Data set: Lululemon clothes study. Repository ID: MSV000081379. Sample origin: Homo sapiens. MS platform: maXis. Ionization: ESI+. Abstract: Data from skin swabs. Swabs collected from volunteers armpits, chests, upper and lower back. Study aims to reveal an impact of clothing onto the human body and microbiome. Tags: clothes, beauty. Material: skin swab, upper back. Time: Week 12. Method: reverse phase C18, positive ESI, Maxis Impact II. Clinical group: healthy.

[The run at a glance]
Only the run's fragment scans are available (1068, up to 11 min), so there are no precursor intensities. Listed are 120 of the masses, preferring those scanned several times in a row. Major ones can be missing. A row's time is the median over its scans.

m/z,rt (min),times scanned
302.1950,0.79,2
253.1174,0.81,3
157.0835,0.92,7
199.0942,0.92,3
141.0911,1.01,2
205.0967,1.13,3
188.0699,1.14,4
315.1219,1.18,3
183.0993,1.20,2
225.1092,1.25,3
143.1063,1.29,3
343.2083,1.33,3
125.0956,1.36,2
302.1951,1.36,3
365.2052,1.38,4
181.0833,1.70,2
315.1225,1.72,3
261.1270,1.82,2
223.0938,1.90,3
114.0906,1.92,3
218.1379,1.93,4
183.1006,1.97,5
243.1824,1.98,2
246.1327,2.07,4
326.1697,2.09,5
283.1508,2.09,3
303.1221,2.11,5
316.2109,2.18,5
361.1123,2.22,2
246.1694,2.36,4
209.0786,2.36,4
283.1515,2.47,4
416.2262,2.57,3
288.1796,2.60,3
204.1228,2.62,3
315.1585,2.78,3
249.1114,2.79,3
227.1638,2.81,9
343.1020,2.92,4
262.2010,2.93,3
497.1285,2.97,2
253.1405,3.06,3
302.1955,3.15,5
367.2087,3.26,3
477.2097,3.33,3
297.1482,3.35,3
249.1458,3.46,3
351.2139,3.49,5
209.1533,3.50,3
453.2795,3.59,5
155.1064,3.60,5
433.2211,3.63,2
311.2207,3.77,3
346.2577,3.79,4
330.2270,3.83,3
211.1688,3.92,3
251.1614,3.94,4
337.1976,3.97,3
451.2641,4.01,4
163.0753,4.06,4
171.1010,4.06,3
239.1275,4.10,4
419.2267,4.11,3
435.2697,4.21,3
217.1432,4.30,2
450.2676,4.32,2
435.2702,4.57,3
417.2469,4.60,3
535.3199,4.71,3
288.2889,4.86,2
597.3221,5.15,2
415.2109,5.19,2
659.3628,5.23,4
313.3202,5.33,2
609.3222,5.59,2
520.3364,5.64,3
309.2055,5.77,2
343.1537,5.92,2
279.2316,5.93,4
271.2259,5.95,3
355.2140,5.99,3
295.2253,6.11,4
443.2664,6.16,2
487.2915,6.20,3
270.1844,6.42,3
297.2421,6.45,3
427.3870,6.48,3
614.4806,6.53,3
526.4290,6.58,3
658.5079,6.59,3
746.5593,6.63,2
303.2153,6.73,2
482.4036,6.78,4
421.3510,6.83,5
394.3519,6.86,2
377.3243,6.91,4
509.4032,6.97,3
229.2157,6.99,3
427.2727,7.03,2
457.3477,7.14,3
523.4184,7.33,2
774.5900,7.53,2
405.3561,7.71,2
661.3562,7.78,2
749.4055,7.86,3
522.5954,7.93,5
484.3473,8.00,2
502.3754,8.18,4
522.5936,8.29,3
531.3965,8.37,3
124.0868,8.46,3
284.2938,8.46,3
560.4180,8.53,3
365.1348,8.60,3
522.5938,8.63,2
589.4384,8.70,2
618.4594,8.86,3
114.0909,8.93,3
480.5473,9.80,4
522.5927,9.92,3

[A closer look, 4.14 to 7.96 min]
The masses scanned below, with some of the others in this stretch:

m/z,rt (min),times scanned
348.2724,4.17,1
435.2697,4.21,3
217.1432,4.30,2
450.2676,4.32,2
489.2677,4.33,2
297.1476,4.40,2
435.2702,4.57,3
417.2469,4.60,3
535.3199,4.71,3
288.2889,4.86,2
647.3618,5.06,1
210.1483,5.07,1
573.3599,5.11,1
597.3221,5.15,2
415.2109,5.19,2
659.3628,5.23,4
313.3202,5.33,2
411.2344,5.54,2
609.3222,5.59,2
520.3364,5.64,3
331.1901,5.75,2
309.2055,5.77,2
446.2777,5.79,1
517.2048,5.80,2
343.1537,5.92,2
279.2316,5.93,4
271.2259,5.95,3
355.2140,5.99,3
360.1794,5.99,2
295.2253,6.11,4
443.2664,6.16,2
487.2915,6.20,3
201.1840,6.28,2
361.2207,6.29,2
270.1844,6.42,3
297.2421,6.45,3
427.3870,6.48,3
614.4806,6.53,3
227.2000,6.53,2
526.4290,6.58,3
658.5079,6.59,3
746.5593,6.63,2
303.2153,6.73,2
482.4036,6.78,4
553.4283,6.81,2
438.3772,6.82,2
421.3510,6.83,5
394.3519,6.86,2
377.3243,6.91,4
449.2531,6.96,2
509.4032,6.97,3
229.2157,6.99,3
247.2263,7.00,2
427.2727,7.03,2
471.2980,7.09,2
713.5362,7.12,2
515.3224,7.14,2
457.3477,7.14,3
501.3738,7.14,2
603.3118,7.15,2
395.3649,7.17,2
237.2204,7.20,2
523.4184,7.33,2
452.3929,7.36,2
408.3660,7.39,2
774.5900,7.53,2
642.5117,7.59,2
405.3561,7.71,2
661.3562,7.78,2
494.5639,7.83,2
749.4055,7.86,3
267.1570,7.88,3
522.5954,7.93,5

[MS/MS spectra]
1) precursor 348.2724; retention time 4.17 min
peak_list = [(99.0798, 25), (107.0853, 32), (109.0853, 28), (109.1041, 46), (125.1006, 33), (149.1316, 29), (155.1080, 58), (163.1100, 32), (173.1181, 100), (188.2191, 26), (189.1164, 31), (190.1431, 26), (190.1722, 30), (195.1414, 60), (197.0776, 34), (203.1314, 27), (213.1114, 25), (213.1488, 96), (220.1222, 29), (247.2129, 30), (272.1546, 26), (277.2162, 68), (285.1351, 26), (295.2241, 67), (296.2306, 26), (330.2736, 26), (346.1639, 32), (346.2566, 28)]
Tentative composition C18H38NO5+. Much of the strong signal is not assigned to this ion.

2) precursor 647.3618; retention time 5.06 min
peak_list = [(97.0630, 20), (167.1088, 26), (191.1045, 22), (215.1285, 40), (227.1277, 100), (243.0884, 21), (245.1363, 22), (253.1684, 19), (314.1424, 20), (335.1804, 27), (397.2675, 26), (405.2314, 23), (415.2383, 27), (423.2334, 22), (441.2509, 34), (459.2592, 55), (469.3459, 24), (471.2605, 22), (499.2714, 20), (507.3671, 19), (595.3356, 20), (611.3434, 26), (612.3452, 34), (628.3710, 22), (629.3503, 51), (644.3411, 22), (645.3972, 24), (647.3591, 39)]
Mass differences fit H2O to 629.3503, 2 H2O to 611.3434. No formula scored well. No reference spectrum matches.

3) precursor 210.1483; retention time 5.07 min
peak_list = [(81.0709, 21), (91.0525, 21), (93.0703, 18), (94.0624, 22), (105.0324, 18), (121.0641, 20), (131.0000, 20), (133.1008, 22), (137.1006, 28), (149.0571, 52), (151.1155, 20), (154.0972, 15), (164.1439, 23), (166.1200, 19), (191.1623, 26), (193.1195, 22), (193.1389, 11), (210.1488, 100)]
Tentative composition C12H20NO2+.

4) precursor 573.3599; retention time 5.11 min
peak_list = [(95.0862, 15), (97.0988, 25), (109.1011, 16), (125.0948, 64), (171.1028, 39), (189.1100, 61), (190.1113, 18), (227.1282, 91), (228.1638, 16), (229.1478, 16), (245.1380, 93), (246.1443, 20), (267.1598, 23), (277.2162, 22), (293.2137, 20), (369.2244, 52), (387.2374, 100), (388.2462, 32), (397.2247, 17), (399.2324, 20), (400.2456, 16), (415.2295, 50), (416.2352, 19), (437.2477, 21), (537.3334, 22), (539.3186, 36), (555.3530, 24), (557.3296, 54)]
Mass differences fit H2O to 555.3530. By mass alone: 95.0862 C7H11+. No formula scored well. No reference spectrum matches.

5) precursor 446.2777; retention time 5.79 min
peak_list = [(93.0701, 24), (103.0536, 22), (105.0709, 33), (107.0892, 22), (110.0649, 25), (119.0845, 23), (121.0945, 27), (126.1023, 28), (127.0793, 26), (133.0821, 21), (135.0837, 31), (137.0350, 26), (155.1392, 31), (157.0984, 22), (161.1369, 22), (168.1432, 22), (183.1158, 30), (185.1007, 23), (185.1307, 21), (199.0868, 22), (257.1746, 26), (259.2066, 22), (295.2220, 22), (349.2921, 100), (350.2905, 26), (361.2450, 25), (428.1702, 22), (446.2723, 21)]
No formula scored well. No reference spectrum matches.

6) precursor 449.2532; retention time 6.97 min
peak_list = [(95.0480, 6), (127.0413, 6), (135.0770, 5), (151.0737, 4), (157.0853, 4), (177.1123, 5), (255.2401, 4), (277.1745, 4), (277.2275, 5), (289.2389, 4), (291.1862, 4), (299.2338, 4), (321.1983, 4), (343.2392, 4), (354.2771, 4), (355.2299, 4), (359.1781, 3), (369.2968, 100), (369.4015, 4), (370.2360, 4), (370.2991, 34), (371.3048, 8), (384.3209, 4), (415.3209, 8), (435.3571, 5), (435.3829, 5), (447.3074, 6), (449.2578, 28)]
[M+Na]+ of C20H42O7S; probably 2-[2-(2-tetradecoxyethoxy)ethoxy]ethyl hydrogen sulfate, CCCCCCCCCCCCCCOCCOCCOCCOS(=O)(=O)O or a near isomer. Class: Organic sulfuric acids and derivatives. A better scan would help confirm this.
Fragment ions:
177.1123 = C8H17O4+
369.2968 = C20H42NaO4+ (loss of SO3)
449.2578 = C20H42NaO7S+ precursor

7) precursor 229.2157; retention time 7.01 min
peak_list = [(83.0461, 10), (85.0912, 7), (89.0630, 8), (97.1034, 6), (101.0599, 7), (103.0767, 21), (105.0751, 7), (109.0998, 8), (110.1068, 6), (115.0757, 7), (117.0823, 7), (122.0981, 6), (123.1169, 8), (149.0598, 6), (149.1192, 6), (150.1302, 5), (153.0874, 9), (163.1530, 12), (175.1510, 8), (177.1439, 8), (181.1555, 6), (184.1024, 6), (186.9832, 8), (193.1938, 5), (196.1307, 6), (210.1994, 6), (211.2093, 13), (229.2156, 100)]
Tentative composition C14H29O2+.

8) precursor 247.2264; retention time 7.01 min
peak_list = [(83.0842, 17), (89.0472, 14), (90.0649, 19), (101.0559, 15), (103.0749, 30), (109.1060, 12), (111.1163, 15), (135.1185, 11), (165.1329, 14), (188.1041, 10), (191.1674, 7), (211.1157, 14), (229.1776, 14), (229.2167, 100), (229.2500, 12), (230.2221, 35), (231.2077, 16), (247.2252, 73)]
Tentative composition C14H31O3+.
Fragment ions:
83.0842 = C6H11+
103.0749 = C5H11O2+
111.1163 = C8H15+
135.1185 = C10H15+
229.2167 = C14H29O2+ (loss of H2O)
247.2252 = C14H31O3+ precursor

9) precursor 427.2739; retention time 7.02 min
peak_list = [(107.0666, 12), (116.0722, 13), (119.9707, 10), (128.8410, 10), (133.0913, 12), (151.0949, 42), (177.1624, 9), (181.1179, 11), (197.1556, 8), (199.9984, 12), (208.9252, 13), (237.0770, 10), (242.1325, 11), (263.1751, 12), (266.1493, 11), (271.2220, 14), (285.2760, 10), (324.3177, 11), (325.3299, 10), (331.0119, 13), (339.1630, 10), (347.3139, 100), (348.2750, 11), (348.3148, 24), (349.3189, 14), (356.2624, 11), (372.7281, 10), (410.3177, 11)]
Comes out with scan 6, and the two masses fit one molecule, C20H42O7S, as [M+Na]+ there and [M+H]+ here. So this ion is probably C20H43O7S+.

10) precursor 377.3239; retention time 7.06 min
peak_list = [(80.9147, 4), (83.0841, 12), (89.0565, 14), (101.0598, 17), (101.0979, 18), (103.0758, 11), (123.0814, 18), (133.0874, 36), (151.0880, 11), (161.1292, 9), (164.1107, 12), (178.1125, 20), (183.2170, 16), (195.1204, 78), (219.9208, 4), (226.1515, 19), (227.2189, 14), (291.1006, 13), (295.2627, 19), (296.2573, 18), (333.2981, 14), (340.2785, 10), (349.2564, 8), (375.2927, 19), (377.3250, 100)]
Ion formula C21H45O5+; adduct and structure open. A better scan would help confirm this.

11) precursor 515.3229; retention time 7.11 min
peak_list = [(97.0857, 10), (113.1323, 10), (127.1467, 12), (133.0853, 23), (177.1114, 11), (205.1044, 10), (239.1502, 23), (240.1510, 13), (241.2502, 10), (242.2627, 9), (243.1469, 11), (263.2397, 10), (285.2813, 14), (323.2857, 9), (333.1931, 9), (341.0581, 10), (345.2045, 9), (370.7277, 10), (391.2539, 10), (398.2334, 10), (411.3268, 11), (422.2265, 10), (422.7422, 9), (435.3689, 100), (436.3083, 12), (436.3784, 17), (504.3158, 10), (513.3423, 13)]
Tentative composition C24H51O9S+. A better scan would help confirm this.
Fragment ions:
113.1323 = C8H17+
127.1467 = C9H19+
133.0853 = C6H13O3+
177.1114 = C8H17O4+
205.1044 = C13H17S+
239.1502 = C10H23O6+
241.2502 = C16H33O+
263.2397 = C18H31O+
285.2813 = C18H37O2+
435.3689 = C24H51O6+ (loss of SO3)
Candidates for C24H50O9S [M+H]+, with the chance of each:
CCCCCCCCCCCCCCOCCOCCOCCOCCOCCOS(=O)(=O)O, p=27%
something else, p=73%

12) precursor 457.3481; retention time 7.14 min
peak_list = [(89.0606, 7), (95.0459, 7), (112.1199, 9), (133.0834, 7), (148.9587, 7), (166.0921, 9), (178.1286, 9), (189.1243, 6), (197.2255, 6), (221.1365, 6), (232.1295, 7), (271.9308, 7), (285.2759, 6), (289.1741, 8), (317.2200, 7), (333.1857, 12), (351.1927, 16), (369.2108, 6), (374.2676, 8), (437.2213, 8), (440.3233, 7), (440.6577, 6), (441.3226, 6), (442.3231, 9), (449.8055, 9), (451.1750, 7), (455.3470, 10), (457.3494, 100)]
Tentative composition C24H50NaO6+. Another ion of the same compound would help confirm this.

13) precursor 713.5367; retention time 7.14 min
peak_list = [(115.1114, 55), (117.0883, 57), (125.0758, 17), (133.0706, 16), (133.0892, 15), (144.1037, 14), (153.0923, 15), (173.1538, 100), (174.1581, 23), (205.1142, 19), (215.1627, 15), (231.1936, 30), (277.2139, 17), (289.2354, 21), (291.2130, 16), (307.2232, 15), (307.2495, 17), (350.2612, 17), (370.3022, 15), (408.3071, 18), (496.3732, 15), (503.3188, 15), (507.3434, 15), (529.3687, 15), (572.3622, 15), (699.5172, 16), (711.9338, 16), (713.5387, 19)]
Tentative composition C37H77O12+. A better scan would help confirm this. Much of the strong signal is not assigned to this ion.

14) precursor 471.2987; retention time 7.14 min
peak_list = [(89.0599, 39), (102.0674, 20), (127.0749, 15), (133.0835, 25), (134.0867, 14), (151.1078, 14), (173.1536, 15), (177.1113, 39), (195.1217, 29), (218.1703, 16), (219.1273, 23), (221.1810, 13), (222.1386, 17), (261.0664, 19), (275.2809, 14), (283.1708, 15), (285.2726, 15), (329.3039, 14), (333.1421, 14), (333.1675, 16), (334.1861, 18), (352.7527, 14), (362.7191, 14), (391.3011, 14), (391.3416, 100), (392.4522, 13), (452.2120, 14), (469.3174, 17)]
Tentative composition C22H47O8S+. A better scan would help confirm this.

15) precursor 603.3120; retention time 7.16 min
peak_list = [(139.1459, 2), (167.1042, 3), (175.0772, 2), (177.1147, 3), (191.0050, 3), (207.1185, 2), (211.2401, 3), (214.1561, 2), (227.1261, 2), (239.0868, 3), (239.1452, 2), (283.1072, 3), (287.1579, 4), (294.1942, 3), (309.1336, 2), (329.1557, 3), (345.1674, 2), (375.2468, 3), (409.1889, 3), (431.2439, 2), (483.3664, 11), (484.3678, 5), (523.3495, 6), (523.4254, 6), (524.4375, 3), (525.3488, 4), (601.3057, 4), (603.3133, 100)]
Tentative composition C29H43N6O8+. The call may need more than this one scan.
Fragment ions:
175.0772 = C11H11O2+
211.2401 = C15H31+
214.1561 = C10H20N3O2+
603.3133 = C29H43N6O8+ precursor
Candidates for C29H42N6O8 [M+H]+, with the chance of each:
CC(C)C(N)C(=O)N1CCCC1C(=O)NC(Cc1ccc(O)cc1)C(=O)N1CCCC1C(=O)NC(CCC(N)=O)C(=O)O, p=23%
something else, p=77%

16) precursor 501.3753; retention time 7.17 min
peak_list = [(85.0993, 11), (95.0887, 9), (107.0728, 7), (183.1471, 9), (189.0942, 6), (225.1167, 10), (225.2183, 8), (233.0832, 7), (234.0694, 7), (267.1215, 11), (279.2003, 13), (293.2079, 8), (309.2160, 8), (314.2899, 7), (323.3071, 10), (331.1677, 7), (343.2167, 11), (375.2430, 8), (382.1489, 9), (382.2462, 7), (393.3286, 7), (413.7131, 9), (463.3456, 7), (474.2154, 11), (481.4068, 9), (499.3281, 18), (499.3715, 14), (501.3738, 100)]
Tentative composition C26H54NaO7+. Another ion of the same compound would help confirm this.

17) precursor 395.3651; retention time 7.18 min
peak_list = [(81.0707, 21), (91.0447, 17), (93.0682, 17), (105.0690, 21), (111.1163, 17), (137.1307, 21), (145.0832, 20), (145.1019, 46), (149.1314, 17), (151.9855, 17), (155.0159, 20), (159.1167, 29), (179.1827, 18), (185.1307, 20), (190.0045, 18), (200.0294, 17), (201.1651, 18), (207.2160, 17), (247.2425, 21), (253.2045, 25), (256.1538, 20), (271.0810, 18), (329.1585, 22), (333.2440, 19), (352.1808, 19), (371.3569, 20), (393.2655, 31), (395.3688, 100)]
Tentative composition C29H47+. A better scan would help confirm this. Much of the strong signal is not assigned to this ion.

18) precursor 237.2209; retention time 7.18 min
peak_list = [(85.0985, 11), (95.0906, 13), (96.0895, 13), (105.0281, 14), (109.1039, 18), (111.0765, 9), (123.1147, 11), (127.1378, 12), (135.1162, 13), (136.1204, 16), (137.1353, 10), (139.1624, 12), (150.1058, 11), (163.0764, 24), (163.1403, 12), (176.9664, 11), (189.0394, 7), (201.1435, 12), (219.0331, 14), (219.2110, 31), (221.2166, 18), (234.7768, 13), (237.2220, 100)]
Tentative composition C16H29O+. Much of the strong signal is not assigned to this ion.

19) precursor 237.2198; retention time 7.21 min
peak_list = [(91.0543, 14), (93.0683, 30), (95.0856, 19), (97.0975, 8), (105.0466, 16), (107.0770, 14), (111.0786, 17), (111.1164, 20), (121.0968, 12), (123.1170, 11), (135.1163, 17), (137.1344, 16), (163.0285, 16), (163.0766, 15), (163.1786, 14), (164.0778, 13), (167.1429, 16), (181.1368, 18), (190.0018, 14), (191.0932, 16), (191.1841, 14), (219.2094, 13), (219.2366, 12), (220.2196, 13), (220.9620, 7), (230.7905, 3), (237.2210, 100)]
Tentative composition C16H29O+.

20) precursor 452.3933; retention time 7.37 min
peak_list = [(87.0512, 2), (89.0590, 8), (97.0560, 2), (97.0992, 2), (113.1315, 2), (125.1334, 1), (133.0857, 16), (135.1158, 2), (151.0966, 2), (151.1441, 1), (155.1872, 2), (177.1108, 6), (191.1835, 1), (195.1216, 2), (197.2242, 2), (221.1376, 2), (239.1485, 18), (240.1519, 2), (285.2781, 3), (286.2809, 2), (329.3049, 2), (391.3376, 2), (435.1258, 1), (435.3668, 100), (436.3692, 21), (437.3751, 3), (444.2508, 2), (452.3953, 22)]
[M+NH4]+ of C24H50O6; a weak lead is CCCCCCCCCCCCCCOCCOCCOCCOCCOCCO or something close to it. Class: Organooxygen compounds.
Fragment ions:
239.1485 = C10H23O6+
435.3668 = C24H51O6+ (loss of NH3)
452.3953 = C24H54NO6+ precursor

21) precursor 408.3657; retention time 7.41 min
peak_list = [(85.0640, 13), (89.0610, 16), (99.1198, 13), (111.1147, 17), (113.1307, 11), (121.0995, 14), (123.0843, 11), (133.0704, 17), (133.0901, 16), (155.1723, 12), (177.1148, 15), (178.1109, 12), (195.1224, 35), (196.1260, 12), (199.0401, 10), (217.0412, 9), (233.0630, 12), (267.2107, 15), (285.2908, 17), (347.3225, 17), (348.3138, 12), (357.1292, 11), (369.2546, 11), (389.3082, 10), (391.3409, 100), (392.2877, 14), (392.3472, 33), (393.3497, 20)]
Tentative composition C22H50NO5+. Another ion of the same compound would help confirm this.

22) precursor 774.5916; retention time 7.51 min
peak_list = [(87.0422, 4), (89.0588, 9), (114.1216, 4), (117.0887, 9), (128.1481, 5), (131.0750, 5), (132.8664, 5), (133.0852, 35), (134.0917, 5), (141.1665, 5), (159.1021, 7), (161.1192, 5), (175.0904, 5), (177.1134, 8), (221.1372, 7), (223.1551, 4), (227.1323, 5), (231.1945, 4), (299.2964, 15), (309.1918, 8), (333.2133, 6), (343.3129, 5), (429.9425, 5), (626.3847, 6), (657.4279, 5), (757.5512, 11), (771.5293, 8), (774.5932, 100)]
Tentative composition C39H84NO13+.
Fragment ions:
87.0422 = C4H7O2+
89.0588 = C4H9O2+
133.0852 = C6H13O3+
159.1021 = C8H15O3+
177.1134 = C8H17O4+
221.1372 = C10H21O5+
223.1551 = C10H23O5+
231.1945 = C13H27O3+
299.2964 = C19H39O2+
309.1918 = C14H29O7+
774.5932 = C39H84NO13+ precursor
Candidates for C39H80O13 [M+NH4]+, with the chance of each:
CCCCCCCCCCCCCCCOCCOCCOCCOCCOCCOCCOCCOCCOCCOCCOCCOCCO, p=15%
something else, p=85%

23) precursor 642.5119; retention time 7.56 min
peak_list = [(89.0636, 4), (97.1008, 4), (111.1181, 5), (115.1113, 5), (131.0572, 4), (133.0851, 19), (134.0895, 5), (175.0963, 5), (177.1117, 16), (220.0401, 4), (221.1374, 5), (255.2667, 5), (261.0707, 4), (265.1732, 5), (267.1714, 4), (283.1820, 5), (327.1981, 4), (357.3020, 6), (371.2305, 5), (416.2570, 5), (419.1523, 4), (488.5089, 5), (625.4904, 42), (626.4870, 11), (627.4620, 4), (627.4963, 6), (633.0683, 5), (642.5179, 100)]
Tentative composition C33H72NO10+. A better scan would help confirm this.
Fragment ions:
97.1008 = C7H13+
111.1181 = C8H15+
115.1113 = C7H15O+
133.0851 = C6H13O3+
175.0963 = C8H15O4+
177.1117 = C8H17O4+
221.1374 = C10H21O5+
255.2667 = C17H35O+
267.1714 = C19H23O+
371.2305 = C16H35O9+
625.4904 = C33H69O10+ (loss of NH3)
626.4870 = C32H68NO10+ (loss of CH4)
642.5179 = C33H72NO10+ precursor

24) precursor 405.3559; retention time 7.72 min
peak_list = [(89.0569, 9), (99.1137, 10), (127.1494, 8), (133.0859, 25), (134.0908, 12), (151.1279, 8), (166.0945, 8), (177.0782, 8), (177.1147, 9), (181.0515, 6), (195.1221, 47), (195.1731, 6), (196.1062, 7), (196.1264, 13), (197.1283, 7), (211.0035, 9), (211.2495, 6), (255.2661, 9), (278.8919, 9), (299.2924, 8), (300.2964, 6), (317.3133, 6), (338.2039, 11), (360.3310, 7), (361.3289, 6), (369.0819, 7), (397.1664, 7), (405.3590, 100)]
C23H49O5+; most likely C23H48O5 as [M+H]+. No structure assigned.

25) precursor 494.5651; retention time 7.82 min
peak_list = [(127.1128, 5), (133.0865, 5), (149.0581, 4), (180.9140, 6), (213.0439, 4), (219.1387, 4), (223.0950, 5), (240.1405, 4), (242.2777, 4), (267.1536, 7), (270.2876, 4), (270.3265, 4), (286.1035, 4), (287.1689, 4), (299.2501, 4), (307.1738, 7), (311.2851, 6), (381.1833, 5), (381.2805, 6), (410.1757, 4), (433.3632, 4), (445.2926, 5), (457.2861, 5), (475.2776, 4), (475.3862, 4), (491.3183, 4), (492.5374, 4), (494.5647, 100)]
Tentative composition C34H72N+. A better scan would help confirm this.

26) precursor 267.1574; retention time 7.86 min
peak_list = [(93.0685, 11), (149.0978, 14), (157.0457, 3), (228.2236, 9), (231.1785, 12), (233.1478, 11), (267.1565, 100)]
Tentative composition C15H23O4+. A better scan would help confirm this.

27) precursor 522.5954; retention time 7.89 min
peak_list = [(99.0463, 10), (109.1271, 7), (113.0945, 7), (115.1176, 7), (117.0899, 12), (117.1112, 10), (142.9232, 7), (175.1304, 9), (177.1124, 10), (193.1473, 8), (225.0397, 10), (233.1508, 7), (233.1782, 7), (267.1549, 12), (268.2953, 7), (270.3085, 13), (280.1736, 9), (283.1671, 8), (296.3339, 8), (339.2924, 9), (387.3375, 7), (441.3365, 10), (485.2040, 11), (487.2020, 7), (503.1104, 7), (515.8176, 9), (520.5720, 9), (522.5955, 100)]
Tentative composition C36H76N+. A better scan would help confirm this.

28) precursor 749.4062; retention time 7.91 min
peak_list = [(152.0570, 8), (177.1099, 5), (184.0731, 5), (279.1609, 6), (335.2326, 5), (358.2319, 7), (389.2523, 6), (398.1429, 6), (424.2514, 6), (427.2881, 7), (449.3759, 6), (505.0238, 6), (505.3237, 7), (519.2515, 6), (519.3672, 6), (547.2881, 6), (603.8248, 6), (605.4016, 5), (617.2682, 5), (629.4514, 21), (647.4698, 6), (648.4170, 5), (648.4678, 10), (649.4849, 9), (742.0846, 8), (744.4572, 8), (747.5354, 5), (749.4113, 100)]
No formula scored well. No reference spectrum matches.

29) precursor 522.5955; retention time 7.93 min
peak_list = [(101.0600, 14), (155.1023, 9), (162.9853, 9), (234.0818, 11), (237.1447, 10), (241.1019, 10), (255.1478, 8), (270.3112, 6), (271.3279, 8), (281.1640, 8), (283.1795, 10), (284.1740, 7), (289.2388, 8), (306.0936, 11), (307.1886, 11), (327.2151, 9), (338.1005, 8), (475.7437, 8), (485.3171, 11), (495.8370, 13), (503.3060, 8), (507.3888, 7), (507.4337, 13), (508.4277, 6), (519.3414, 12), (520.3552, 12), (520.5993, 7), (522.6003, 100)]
Tentative composition C36H76N+. A better scan would help confirm this.

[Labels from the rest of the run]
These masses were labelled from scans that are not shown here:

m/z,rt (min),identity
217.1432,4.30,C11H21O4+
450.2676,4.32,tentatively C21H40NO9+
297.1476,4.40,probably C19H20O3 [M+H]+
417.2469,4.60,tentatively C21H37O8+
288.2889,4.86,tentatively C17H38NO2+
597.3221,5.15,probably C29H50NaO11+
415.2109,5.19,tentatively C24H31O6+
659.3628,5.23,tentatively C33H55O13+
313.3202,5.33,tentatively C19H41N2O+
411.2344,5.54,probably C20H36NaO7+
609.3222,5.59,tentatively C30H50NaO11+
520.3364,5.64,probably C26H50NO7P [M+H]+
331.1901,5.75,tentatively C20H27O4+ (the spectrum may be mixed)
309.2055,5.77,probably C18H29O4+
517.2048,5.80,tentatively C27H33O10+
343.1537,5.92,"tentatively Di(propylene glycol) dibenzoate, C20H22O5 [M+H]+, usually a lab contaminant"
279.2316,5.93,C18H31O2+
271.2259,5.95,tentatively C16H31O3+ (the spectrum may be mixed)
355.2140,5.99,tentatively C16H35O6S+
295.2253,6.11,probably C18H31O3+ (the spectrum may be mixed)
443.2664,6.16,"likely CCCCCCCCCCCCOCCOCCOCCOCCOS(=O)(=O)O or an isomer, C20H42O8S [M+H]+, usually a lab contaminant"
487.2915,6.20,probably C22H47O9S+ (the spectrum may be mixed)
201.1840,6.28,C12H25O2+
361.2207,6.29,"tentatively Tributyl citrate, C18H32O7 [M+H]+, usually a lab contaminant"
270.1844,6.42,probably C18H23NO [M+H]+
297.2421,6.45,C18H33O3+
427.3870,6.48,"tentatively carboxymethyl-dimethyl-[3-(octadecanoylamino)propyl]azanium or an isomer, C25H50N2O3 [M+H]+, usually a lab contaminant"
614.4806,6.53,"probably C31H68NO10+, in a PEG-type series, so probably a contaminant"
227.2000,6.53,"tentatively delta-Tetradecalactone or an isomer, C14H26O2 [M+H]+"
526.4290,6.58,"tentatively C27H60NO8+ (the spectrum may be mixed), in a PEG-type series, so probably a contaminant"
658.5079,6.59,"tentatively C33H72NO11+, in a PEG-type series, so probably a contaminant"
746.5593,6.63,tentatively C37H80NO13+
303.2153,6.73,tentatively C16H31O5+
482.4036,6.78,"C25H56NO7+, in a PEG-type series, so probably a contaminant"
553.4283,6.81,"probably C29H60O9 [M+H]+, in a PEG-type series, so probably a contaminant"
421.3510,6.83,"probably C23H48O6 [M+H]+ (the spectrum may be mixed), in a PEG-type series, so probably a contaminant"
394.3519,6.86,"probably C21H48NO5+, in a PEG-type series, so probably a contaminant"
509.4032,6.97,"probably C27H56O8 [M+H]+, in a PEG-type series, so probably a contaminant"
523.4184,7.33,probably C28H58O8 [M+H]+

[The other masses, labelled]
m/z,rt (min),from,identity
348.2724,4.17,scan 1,tentatively C18H38NO5+ (the spectrum may be mixed)
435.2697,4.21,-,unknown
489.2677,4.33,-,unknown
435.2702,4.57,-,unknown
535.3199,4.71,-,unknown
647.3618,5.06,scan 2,unknown
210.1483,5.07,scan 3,tentatively C12H20NO2+
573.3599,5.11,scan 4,unknown
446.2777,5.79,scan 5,unknown
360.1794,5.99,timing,"probably [M+NH4]+ of the molecule that gives 343.1537 (tentatively Di(propylene glycol) dibenzoate), usually a lab contaminant"
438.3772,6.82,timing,"probably [M+NH4]+ of the molecule that gives 421.3510 (C23H48O6), in a PEG-type series, so probably a contaminant"
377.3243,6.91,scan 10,"probably C21H45O5+, in a PEG-type series, so probably a contaminant"
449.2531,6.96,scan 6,"likely 2-[2-(2-tetradecoxyethoxy)ethoxy]ethyl hydrogen sulfate or an isomer, C20H42O7S [M+Na]+, usually a lab contaminant"
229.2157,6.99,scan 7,tentatively C14H29O2+
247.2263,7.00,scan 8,tentatively C14H31O3+
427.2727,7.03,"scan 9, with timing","probably [M+H]+ of the molecule that gives 449.2531 (C20H42O7S), usually a lab contaminant"
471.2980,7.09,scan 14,tentatively C22H47O8S+
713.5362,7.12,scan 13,tentatively C37H77O12+ (the spectrum may be mixed)
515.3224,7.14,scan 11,tentatively C24H51O9S+
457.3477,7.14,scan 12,tentatively C24H50NaO6+
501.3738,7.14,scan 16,tentatively C26H54NaO7+
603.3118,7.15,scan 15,tentatively C29H43N6O8+
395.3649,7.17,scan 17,tentatively C29H47+ (the spectrum may be mixed)
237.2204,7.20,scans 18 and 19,tentatively C16H29O+ (the spectrum may be mixed)
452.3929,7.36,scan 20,"tentatively CCCCCCCCCCCCCCOCCOCCOCCOCCOCCO or an isomer, C24H50O6 [M+NH4]+, usually a lab contaminant"
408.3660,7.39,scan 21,tentatively C22H50NO5+
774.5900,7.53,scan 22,tentatively C39H84NO13+
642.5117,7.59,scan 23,"tentatively C33H72NO10+, in a PEG-type series, so probably a contaminant"
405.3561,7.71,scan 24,"probably C23H48O5 [M+H]+, in a PEG-type series, so probably a contaminant"
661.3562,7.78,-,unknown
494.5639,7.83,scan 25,tentatively C34H72N+
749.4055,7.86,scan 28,unknown
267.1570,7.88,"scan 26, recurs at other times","tentatively C15H23O4+ (perhaps background, or a peak's tail)"
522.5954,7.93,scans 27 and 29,tentatively C36H76N+

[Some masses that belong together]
- At 5.92 min, 2 masses probably come from one molecule, tentatively Di(propylene glycol) dibenzoate (C20H22O5), usually a lab contaminant: 343.1537 [M+H]+ and 360.1794 [M+NH4]+.
- At 6.83 min, 2 masses probably come from one molecule, C23H48O6, in a PEG-type series, so probably a contaminant: 421.3510 [M+H]+ and 438.3772 [M+NH4]+.
- At 6.96 min, 2 masses probably come from one molecule, likely 2-[2-(2-tetradecoxyethoxy)ethoxy]ethyl hydrogen sulfate or an isomer (C20H42O7S), usually a lab contaminant: 449.2531 [M+Na]+ and 427.2727 [M+H]+.